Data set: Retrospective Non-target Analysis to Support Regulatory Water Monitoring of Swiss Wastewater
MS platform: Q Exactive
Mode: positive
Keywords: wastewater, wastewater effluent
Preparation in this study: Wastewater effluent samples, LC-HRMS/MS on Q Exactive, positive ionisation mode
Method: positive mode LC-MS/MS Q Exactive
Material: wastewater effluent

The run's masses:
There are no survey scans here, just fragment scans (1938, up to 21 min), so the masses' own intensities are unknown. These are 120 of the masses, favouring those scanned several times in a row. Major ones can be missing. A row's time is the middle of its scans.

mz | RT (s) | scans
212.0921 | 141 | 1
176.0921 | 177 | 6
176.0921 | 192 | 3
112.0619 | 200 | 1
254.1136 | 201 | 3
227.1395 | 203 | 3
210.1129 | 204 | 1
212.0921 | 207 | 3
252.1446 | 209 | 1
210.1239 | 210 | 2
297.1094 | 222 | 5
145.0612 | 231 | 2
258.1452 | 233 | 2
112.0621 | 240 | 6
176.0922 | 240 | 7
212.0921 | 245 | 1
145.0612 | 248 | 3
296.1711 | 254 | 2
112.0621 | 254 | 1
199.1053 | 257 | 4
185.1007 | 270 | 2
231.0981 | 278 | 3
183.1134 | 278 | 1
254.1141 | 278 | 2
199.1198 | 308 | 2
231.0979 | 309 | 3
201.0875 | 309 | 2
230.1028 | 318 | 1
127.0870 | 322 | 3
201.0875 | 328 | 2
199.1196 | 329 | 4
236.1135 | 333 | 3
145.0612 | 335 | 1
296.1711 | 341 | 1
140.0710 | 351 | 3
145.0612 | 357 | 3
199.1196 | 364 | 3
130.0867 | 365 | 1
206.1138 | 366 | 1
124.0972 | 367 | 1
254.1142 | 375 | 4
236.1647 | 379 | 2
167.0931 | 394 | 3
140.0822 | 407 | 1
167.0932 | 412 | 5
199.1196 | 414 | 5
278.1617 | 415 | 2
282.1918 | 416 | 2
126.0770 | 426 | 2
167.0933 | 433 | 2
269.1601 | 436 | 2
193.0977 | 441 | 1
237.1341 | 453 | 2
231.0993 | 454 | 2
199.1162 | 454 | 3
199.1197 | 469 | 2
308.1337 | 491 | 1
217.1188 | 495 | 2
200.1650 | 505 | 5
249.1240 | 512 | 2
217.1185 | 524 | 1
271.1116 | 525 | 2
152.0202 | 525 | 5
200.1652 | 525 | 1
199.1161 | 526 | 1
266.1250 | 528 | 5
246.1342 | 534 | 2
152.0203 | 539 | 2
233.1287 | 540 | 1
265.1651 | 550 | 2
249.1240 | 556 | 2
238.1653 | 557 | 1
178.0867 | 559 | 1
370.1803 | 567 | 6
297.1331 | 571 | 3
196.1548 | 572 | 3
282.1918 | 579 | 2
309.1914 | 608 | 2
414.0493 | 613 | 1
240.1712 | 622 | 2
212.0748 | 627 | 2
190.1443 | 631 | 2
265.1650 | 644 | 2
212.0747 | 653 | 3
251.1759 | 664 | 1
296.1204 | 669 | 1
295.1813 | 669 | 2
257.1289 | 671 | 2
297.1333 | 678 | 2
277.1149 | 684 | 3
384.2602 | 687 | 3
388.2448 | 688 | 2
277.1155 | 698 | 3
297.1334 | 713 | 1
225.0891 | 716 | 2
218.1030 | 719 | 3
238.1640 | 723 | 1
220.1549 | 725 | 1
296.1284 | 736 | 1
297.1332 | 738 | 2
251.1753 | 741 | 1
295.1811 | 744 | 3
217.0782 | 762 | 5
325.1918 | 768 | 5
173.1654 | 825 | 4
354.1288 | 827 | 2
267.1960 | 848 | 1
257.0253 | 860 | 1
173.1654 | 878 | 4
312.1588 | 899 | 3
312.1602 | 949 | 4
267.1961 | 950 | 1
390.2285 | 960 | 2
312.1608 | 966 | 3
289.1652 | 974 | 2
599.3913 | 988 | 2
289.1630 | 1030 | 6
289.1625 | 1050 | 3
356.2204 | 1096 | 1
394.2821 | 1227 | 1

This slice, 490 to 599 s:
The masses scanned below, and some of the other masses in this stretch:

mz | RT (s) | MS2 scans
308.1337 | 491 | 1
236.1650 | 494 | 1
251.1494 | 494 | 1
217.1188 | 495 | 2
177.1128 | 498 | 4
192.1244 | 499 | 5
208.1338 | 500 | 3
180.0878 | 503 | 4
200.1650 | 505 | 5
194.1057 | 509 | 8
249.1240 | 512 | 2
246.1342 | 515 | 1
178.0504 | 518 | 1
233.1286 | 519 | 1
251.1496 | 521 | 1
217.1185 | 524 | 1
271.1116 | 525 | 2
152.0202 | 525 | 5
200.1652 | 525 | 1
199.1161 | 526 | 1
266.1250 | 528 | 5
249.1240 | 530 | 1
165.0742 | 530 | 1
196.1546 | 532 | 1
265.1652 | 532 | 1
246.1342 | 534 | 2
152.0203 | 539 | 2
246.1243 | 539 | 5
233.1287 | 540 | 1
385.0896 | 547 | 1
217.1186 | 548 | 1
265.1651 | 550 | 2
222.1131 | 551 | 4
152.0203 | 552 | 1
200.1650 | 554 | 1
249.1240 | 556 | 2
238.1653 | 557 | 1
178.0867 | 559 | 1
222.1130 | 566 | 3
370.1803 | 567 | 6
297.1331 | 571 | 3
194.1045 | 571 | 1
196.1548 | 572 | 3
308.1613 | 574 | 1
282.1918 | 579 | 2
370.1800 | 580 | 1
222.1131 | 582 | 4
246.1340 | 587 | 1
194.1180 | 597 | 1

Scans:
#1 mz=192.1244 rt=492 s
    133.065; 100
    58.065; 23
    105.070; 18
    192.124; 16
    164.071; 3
Ion formula probably C9H14N5+. This scan alone may not settle the call.

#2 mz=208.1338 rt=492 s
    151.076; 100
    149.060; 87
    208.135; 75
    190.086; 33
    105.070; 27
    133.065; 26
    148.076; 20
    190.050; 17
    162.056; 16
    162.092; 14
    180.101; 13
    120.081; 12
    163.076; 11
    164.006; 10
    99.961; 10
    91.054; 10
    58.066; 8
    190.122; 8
The ion is C12H18NO2+. (p = 0.99).
Assigned peaks: m/z 58.066 C3H8N+ | m/z 91.054 C7H7+ | m/z 105.070 C8H9+ | m/z 120.081 C8H10N+ | m/z 133.065 C9H9O+ | m/z 148.076 C9H10NO+ | m/z 149.060 C9H9O2+ | m/z 151.076 C9H11O2+ | m/z 162.092 C10H12NO+ | m/z 163.076 C10H11O2+ | m/z 190.122 C12H16NO+ | m/z 208.135 precursor

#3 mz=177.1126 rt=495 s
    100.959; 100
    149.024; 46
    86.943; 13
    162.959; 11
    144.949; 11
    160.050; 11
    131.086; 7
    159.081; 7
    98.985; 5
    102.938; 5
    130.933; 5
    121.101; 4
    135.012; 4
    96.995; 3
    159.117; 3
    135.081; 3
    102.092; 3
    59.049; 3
Ion formula probably C8H17O4+. This spectrum alone may not be enough to confirm it. Much of the strong signal is not assigned to this ion.

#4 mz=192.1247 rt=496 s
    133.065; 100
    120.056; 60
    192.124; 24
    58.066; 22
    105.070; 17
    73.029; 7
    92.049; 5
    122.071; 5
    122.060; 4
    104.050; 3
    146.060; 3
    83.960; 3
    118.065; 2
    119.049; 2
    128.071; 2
Ion formula probably C9H14N5+. This scan alone may not settle the call.

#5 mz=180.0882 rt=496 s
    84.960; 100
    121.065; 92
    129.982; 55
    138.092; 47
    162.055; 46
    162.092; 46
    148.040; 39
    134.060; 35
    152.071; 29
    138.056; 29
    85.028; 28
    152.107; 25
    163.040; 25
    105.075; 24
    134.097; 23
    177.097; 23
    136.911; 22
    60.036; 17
Ion formula probably C7H10N5O+. This spectrum alone may not be enough to confirm it.

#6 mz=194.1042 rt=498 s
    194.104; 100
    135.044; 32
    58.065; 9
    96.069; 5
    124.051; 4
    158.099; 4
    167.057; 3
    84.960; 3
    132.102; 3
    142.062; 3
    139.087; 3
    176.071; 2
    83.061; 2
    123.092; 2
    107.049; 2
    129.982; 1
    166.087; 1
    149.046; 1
Likely formula C8H11N5O ([M+H]+, ion C8H12N5O+).

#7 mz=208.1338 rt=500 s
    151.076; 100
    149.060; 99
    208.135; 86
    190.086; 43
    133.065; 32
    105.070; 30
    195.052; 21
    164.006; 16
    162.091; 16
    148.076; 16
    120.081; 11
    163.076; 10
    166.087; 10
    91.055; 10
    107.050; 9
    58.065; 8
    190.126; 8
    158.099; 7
The ion is C12H18NO2+. (p = 0.99).
Assigned peaks: m/z 58.065 C3H8N+ | m/z 91.055 C7H7+ | m/z 105.070 C8H9+ | m/z 107.050 C7H7O+ | m/z 120.081 C8H10N+ | m/z 133.065 C9H9O+ | m/z 148.076 C9H10NO+ | m/z 149.060 C9H9O2+ | m/z 151.076 C9H11O2+ | m/z 162.091 C10H12NO+ | m/z 163.076 C10H11O2+ | m/z 166.087 C9H12NO2+ | m/z 208.135 precursor

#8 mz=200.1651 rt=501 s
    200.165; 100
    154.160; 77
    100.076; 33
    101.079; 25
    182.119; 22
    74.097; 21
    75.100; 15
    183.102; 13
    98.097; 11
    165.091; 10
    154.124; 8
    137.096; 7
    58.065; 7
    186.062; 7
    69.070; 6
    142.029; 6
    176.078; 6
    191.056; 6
Likely formula C11H21NO2 ([M+H]+, ion C11H22NO2+). (p = 0.96). Class: Carboxylic acids and derivatives.
Assigned peaks: m/z 58.065 C3H8N+ | m/z 69.070 C5H9+ | m/z 74.097 C4H12N+ | m/z 98.097 C6H12N+ | m/z 100.076 C5H10NO+ | m/z 137.096 C9H13O+ | m/z 154.124 C9H16NO+ | m/z 154.160 C10H20N+ | m/z 200.165 precursor

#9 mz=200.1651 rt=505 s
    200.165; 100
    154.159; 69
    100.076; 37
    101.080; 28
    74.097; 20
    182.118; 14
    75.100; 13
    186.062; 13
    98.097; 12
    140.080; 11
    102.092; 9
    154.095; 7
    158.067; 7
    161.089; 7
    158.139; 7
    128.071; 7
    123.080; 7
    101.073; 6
Likely formula C11H21NO2 ([M+H]+, ion C11H22NO2+). (p = 0.94). Class: Carboxylic acids and derivatives.
Assigned peaks: m/z 74.097 C4H12N+ | m/z 98.097 C6H12N+ | m/z 100.076 C5H10NO+ | m/z 102.092 C5H12NO+ | m/z 123.080 C8H11O+ | m/z 128.071 C6H10NO2+ | m/z 154.159 C10H20N+ | m/z 200.165 precursor

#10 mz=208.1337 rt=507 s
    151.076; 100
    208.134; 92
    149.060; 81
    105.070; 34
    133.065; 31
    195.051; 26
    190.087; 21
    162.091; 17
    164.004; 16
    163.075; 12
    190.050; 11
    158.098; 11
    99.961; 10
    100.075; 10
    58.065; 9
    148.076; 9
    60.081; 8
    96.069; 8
The ion is C12H18NO2+. (p = 0.99).
Assigned peaks: m/z 58.065 C3H8N+ | m/z 60.081 C3H10N+ | m/z 100.075 C5H10NO+ | m/z 105.070 C8H9+ | m/z 133.065 C9H9O+ | m/z 148.076 C9H10NO+ | m/z 149.060 C9H9O2+ | m/z 151.076 C9H11O2+ | m/z 162.091 C10H12NO+ | m/z 163.075 C10H11O2+ | m/z 208.134 precursor

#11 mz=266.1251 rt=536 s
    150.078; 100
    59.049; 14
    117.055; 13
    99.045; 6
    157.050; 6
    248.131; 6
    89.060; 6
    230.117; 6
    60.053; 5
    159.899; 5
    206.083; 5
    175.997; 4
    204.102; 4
Likely formula C11H15N5O3 ([M+H]+, ion C11H16N5O3+). (p = 0.97). Class: Purine nucleosides.
Assigned peaks: m/z 59.049 C3H7O+ | m/z 99.045 C5H7O2+ | m/z 117.055 C5H9O3+ | m/z 150.078 C6H8N5+
Structure candidates for C11H15N5O3 [M+H]+, most likely first: N6-Methyl-deoxyadenosine, CNc1ncnc2c1ncn2C1CC(O)C(CO)O1, p=0.25 | C=C1NC(N)=Nc2c1ncn2C1CC(O)C(CO)O1, p=0.03 | not listed, p=0.72

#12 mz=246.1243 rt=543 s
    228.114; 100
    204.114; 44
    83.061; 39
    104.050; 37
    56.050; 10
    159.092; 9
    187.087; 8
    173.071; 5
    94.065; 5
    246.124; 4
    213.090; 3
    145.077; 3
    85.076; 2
[M+H]+ of 4-Acetamidoantipyrine (C13H15N3O2); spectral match. CC(=O)Nc1c(C)n(C)n(-c2ccccc2)c1=O. Compound class: Organoheterocyclic compounds > Azoles.
Assigned peaks: m/z 56.050 C3H6N+ | m/z 83.061 C4H7N2+ | m/z 85.076 C4H9N2+ | m/z 94.065 C6H8N+ | m/z 104.050 C7H6N+ | m/z 145.077 C9H9N2+ | m/z 159.092 C10H11N2+ | m/z 173.071 C10H9N2O+ | m/z 187.087 C11H11N2O+ from *c1c(C)n(C)n(-c2ccccc2)c1=O | m/z 204.114 C11H14N3O+ | m/z 228.114 C13H14N3O+ | m/z 246.124 precursor

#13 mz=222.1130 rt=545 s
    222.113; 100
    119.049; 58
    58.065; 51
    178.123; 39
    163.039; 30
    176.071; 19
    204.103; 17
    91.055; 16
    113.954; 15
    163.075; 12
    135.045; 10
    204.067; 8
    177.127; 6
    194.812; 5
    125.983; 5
The ion is C12H16NO3+. (p = 0.99).
Assigned peaks: m/z 58.065 C3H8N+ | m/z 91.055 C7H7+ | m/z 119.049 C8H7O+ | m/z 135.045 C8H7O2+ | m/z 163.039 C9H7O3+ | m/z 163.075 C10H11O2+ | m/z 176.071 C10H10NO2+ | m/z 178.123 C11H16NO+ | m/z 204.103 C12H14NO2+ | m/z 222.113 precursor

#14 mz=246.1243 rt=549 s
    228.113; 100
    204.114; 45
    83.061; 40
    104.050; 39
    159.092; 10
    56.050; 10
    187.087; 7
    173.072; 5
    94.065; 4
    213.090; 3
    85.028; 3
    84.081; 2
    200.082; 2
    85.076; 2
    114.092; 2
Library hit: 4-Acetamidoantipyrine; C13H15N3O2; [M+H]+; C(C)(=O)Nc1c(C)n(C)n(-c2ccccc2)c1=O. Class: Organoheterocyclic compounds / Azoles.
Assigned peaks: m/z 56.050 C3H6N+ | m/z 83.061 C4H7N2+ | m/z 85.076 C4H9N2+ | m/z 94.065 C6H8N+ | m/z 104.050 C7H6N+ | m/z 159.092 C10H11N2+ | m/z 173.072 C10H9N2O+ | m/z 187.087 C11H11N2O+ from *c1c(C)n(C)n(-c2ccccc2)c1=O | m/z 200.082 C11H10N3O+ | m/z 204.114 C11H14N3O+ | m/z 228.113 C13H14N3O+

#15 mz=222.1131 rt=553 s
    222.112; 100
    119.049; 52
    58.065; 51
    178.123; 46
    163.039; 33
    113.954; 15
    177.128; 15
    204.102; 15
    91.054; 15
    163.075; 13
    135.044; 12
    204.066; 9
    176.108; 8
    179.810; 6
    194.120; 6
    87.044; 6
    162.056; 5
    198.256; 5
The ion is C12H16NO3+. (p = 0.99).
Assigned peaks: m/z 58.065 C3H8N+ | m/z 87.044 C4H7O2+ | m/z 91.054 C7H7+ | m/z 119.049 C8H7O+ | m/z 135.044 C8H7O2+ | m/z 162.056 C9H8NO2+ | m/z 163.039 C9H7O3+ | m/z 163.075 C10H11O2+ | m/z 176.108 C11H14NO+ | m/z 178.123 C11H16NO+ | m/z 204.102 C12H14NO2+ | m/z 222.112 precursor

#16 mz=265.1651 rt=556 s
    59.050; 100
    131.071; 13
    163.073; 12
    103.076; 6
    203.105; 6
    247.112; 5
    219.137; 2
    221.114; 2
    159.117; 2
Likely formula C12H24O6 ([M+H]+, ion C12H25O6+). (p = 0.95).
Assigned peaks: m/z 59.050 C3H7O+ | m/z 103.076 C5H11O2+ | m/z 131.071 C6H11O3+

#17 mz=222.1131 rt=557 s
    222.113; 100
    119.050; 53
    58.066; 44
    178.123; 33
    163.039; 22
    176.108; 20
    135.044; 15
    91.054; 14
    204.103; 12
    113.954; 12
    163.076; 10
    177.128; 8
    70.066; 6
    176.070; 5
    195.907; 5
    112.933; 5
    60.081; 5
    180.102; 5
The ion is C12H16NO3+. (p = 0.99).
Assigned peaks: m/z 58.066 C3H8N+ | m/z 60.081 C3H10N+ | m/z 70.066 C4H8N+ | m/z 91.054 C7H7+ | m/z 119.050 C8H7O+ | m/z 135.044 C8H7O2+ | m/z 163.039 C9H7O3+ | m/z 163.076 C10H11O2+ | m/z 176.108 C11H14NO+ | m/z 178.123 C11H16NO+ | m/z 180.102 C10H14NO2+ | m/z 204.103 C12H14NO2+ | m/z 222.113 precursor

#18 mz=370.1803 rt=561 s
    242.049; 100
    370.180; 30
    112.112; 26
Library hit: Amisulpride; C17H27N3O4S; [M+H]+; CCN1CCCC1CNC(=O)c1cc(S(=O)(=O)CC)c(N)cc1OC. Compound class: Benzene and substituted derivatives.
Assigned peaks: m/z 112.112 C7H14N+ from *CC1CCCN1CC | m/z 242.049 C10H12NO4S+ from *C(=O)c1cc(S(=O)(=O)CC)c(N)cc1OC | m/z 370.180 precursor

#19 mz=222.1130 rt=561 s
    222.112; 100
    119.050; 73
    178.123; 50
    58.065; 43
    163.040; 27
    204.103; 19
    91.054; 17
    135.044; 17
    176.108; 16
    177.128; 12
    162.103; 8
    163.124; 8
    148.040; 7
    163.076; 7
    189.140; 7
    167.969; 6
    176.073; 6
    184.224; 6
The ion is C12H16NO3+. (p = 0.99).
Assigned peaks: m/z 58.065 C3H8N+ | m/z 91.054 C7H7+ | m/z 119.050 C8H7O+ | m/z 135.044 C8H7O2+ | m/z 148.040 C8H6NO2+ | m/z 163.040 C9H7O3+ | m/z 163.076 C10H11O2+ | m/z 176.108 C11H14NO+ | m/z 178.123 C11H16NO+ | m/z 204.103 C12H14NO2+ | m/z 222.112 precursor

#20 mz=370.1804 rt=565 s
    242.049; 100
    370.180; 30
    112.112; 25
Neutral formula C17H27N3O4S ([M+H]+); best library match Amisulpride, SMILES Nc1cc(OC)c(C(=O)NCC2CCCN2CC)cc1S(=O)(=O)CC. Compound class: Benzenoids > Benzene and substituted derivatives.
Assigned peaks: m/z 112.112 C7H14N+ from *CC1CCCN1CC | m/z 242.049 C10H12NO4S+ from *C(=O)c1cc(S(=O)(=O)CC)c(N)cc1OC | m/z 370.180 precursor

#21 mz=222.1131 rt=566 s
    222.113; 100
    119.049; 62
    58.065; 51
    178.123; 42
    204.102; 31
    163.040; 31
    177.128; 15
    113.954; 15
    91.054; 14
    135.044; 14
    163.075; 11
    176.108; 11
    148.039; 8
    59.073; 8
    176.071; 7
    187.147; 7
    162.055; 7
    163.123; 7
The ion is C12H16NO3+. (p = 0.99).
Assigned peaks: m/z 58.065 C3H8N+ | m/z 91.054 C7H7+ | m/z 119.049 C8H7O+ | m/z 135.044 C8H7O2+ | m/z 148.039 C8H6NO2+ | m/z 162.055 C9H8NO2+ | m/z 163.040 C9H7O3+ | m/z 163.075 C10H11O2+ | m/z 176.071 C10H10NO2+ | m/z 176.108 C11H14NO+ | m/z 178.123 C11H16NO+ | m/z 204.102 C12H14NO2+ | m/z 222.113 precursor

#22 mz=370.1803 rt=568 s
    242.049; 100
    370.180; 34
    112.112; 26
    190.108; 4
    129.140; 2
[M+H]+ of C17H27N3O4S: Amisulpride, CCN1CCCC1CNC(=O)c1cc(S(=O)(=O)CC)c(N)cc1OC. (p = 0.90). Class: Benzene and substituted derivatives.
Assigned peaks: m/z 112.112 C7H14N+ from *CC1CCCN1CC | m/z 190.108 C8H16NO4+ | m/z 242.049 C10H12NO4S+ from *C(=O)c1cc(S(=O)(=O)CC)c(N)cc1OC | m/z 370.180 precursor
Structure candidates for C17H27N3O4S [M+H]+, most likely first: Amisulpride, CCN1CCCC1CNC(=O)c1cc(S(=O)(=O)CC)c(N)cc1OC, p=0.90 | not listed, p=0.10

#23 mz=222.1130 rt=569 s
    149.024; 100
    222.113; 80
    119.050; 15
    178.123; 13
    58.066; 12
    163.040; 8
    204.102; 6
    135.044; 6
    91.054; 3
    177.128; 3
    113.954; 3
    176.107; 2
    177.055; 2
The ion is C12H16NO3+. (p = 1.00).
Assigned peaks: m/z 58.066 C3H8N+ | m/z 119.050 C8H7O+ | m/z 135.044 C8H7O2+ | m/z 149.024 C8H5O3+ | m/z 163.040 C9H7O3+ | m/z 178.123 C11H16NO+ | m/z 204.102 C12H14NO2+ | m/z 222.113 precursor
Structure candidates for C12H16NO3 [M]+, most likely first: C[N+](C)(C)CC(=O)c1ccc(C(=O)O)cc1 (in silico), p=0.10 | [2-(1,3-benzodioxol-5-yl)-2-oxoethyl]-trimethylazanium, C[N+](C)(C)CC(=O)c1ccc2c(c1)OCO2, p=0.03 | not listed, p=0.87

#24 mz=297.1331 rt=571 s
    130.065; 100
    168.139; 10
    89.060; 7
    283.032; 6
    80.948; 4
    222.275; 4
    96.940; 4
By mass alone: 130.065 C9H8N+, 89.060 C4H9O2+. Possible markers: 130.065 (indole methylene). No formula scored well. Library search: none.

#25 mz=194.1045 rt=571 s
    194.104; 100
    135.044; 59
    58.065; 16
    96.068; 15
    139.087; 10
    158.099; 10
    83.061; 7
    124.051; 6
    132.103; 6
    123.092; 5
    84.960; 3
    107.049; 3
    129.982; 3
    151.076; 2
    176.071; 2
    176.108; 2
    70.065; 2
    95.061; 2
Ion formula probably C8H12N5O+. This scan alone may not settle the call.

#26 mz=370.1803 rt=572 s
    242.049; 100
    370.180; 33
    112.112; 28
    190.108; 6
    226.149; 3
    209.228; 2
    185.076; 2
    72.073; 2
[M+H]+ of C17H27N3O4S: Amisulpride, CCN1CCCC1CNC(=O)c1cc(S(=O)(=O)CC)c(N)cc1OC. (p = 0.90). Class: Benzene and substituted derivatives.
Assigned peaks: m/z 112.112 C7H14N+ from *CC1CCCN1CC | m/z 190.108 C8H16NO4+ | m/z 242.049 C10H12NO4S+ from *C(=O)c1cc(S(=O)(=O)CC)c(N)cc1OC | m/z 370.180 precursor
Structure candidates for C17H27N3O4S [M+H]+, most likely first: Amisulpride, CCN1CCCC1CNC(=O)c1cc(S(=O)(=O)CC)c(N)cc1OC, p=0.90 | not listed, p=0.10

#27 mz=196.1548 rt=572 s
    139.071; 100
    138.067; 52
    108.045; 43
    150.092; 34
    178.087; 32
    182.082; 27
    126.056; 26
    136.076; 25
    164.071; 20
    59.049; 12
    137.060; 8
The ion is C8H22NO4+. This scan alone may not settle the call.

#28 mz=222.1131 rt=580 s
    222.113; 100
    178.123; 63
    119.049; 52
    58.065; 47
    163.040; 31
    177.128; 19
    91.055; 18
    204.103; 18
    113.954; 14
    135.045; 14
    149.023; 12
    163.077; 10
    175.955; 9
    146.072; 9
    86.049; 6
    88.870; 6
The ion is C12H16NO3+. (p = 0.99).
Assigned peaks: m/z 58.065 C3H8N+ | m/z 91.055 C7H7+ | m/z 119.049 C8H7O+ | m/z 135.045 C8H7O2+ | m/z 149.023 C8H5O3+ | m/z 163.040 C9H7O3+ | m/z 178.123 C11H16NO+ | m/z 204.103 C12H14NO2+ | m/z 222.113 precursor

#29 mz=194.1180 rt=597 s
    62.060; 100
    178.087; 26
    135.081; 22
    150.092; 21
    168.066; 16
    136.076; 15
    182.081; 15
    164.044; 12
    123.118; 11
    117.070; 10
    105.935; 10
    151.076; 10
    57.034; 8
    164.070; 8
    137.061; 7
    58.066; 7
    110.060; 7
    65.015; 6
The ion is C11H16NO2+. (p = 0.94).
Assigned peaks: m/z 57.034 C3H5O+ | m/z 58.066 C3H8N+ | m/z 62.060 C2H8NO+ | m/z 110.060 C6H8NO+ | m/z 117.070 C9H9+ | m/z 123.118 C9H15+ | m/z 135.081 C9H11O+ | m/z 136.076 C8H10NO+ | m/z 137.061 C8H9O2+ | m/z 150.092 C9H12NO+ | m/z 151.076 C9H11O2+ | m/z 178.087 C10H12NO2+

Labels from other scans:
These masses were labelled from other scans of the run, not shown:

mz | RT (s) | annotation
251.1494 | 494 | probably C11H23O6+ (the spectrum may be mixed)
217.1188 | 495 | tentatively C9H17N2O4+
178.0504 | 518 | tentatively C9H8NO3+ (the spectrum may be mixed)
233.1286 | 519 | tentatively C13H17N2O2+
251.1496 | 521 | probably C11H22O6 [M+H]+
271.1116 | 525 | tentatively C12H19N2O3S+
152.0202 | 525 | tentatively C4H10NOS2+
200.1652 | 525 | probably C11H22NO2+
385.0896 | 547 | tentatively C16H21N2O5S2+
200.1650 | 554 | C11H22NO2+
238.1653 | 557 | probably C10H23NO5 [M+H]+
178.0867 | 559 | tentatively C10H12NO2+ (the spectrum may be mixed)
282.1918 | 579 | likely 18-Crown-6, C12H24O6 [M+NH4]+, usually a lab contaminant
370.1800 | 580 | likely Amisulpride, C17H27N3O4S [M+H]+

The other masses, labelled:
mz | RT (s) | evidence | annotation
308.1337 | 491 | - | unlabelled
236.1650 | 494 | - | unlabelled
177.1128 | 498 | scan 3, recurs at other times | tentatively C8H17O4+ (the spectrum may be mixed) (perhaps background, or a peak's tail)
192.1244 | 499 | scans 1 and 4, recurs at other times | tentatively C9H14N5+ (perhaps background, or a peak's tail)
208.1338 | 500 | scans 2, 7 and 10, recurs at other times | C12H18NO2+ (perhaps background, or a peak's tail)
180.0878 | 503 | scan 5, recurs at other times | tentatively C7H10N5O+ (perhaps background, or a peak's tail)
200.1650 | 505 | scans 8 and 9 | probably C11H21NO2 [M+H]+
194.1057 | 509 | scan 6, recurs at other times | probably C8H11N5O [M+H]+ (perhaps background, or a peak's tail)
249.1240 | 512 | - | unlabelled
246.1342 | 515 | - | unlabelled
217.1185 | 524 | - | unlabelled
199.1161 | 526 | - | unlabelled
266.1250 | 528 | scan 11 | probably C11H15N5O3 [M+H]+
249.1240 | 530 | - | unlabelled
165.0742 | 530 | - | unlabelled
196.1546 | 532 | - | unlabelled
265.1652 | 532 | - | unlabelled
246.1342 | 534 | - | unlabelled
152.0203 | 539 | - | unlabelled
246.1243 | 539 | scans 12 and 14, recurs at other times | putatively 4-Acetamidoantipyrine, C13H15N3O2 [M+H]+ (perhaps background, or a peak's tail)
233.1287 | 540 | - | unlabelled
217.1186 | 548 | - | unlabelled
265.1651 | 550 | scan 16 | probably C12H24O6 [M+H]+
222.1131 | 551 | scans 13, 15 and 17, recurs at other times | C12H16NO3+ (perhaps background, or a peak's tail)
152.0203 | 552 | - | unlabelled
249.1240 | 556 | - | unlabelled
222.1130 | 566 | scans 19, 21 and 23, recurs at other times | C12H16NO3+ (perhaps background, or a peak's tail)
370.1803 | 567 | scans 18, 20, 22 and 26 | putatively Amisulpride, C17H27N3O4S [M+H]+
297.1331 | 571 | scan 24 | unlabelled
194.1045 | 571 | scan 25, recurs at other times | tentatively C8H12N5O+ (perhaps background, or a peak's tail)
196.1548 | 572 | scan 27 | probably C8H22NO4+
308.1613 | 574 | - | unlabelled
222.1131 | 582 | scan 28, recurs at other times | C12H16NO3+ (perhaps background, or a peak's tail)
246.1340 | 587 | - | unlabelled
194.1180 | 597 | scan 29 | C11H16NO2+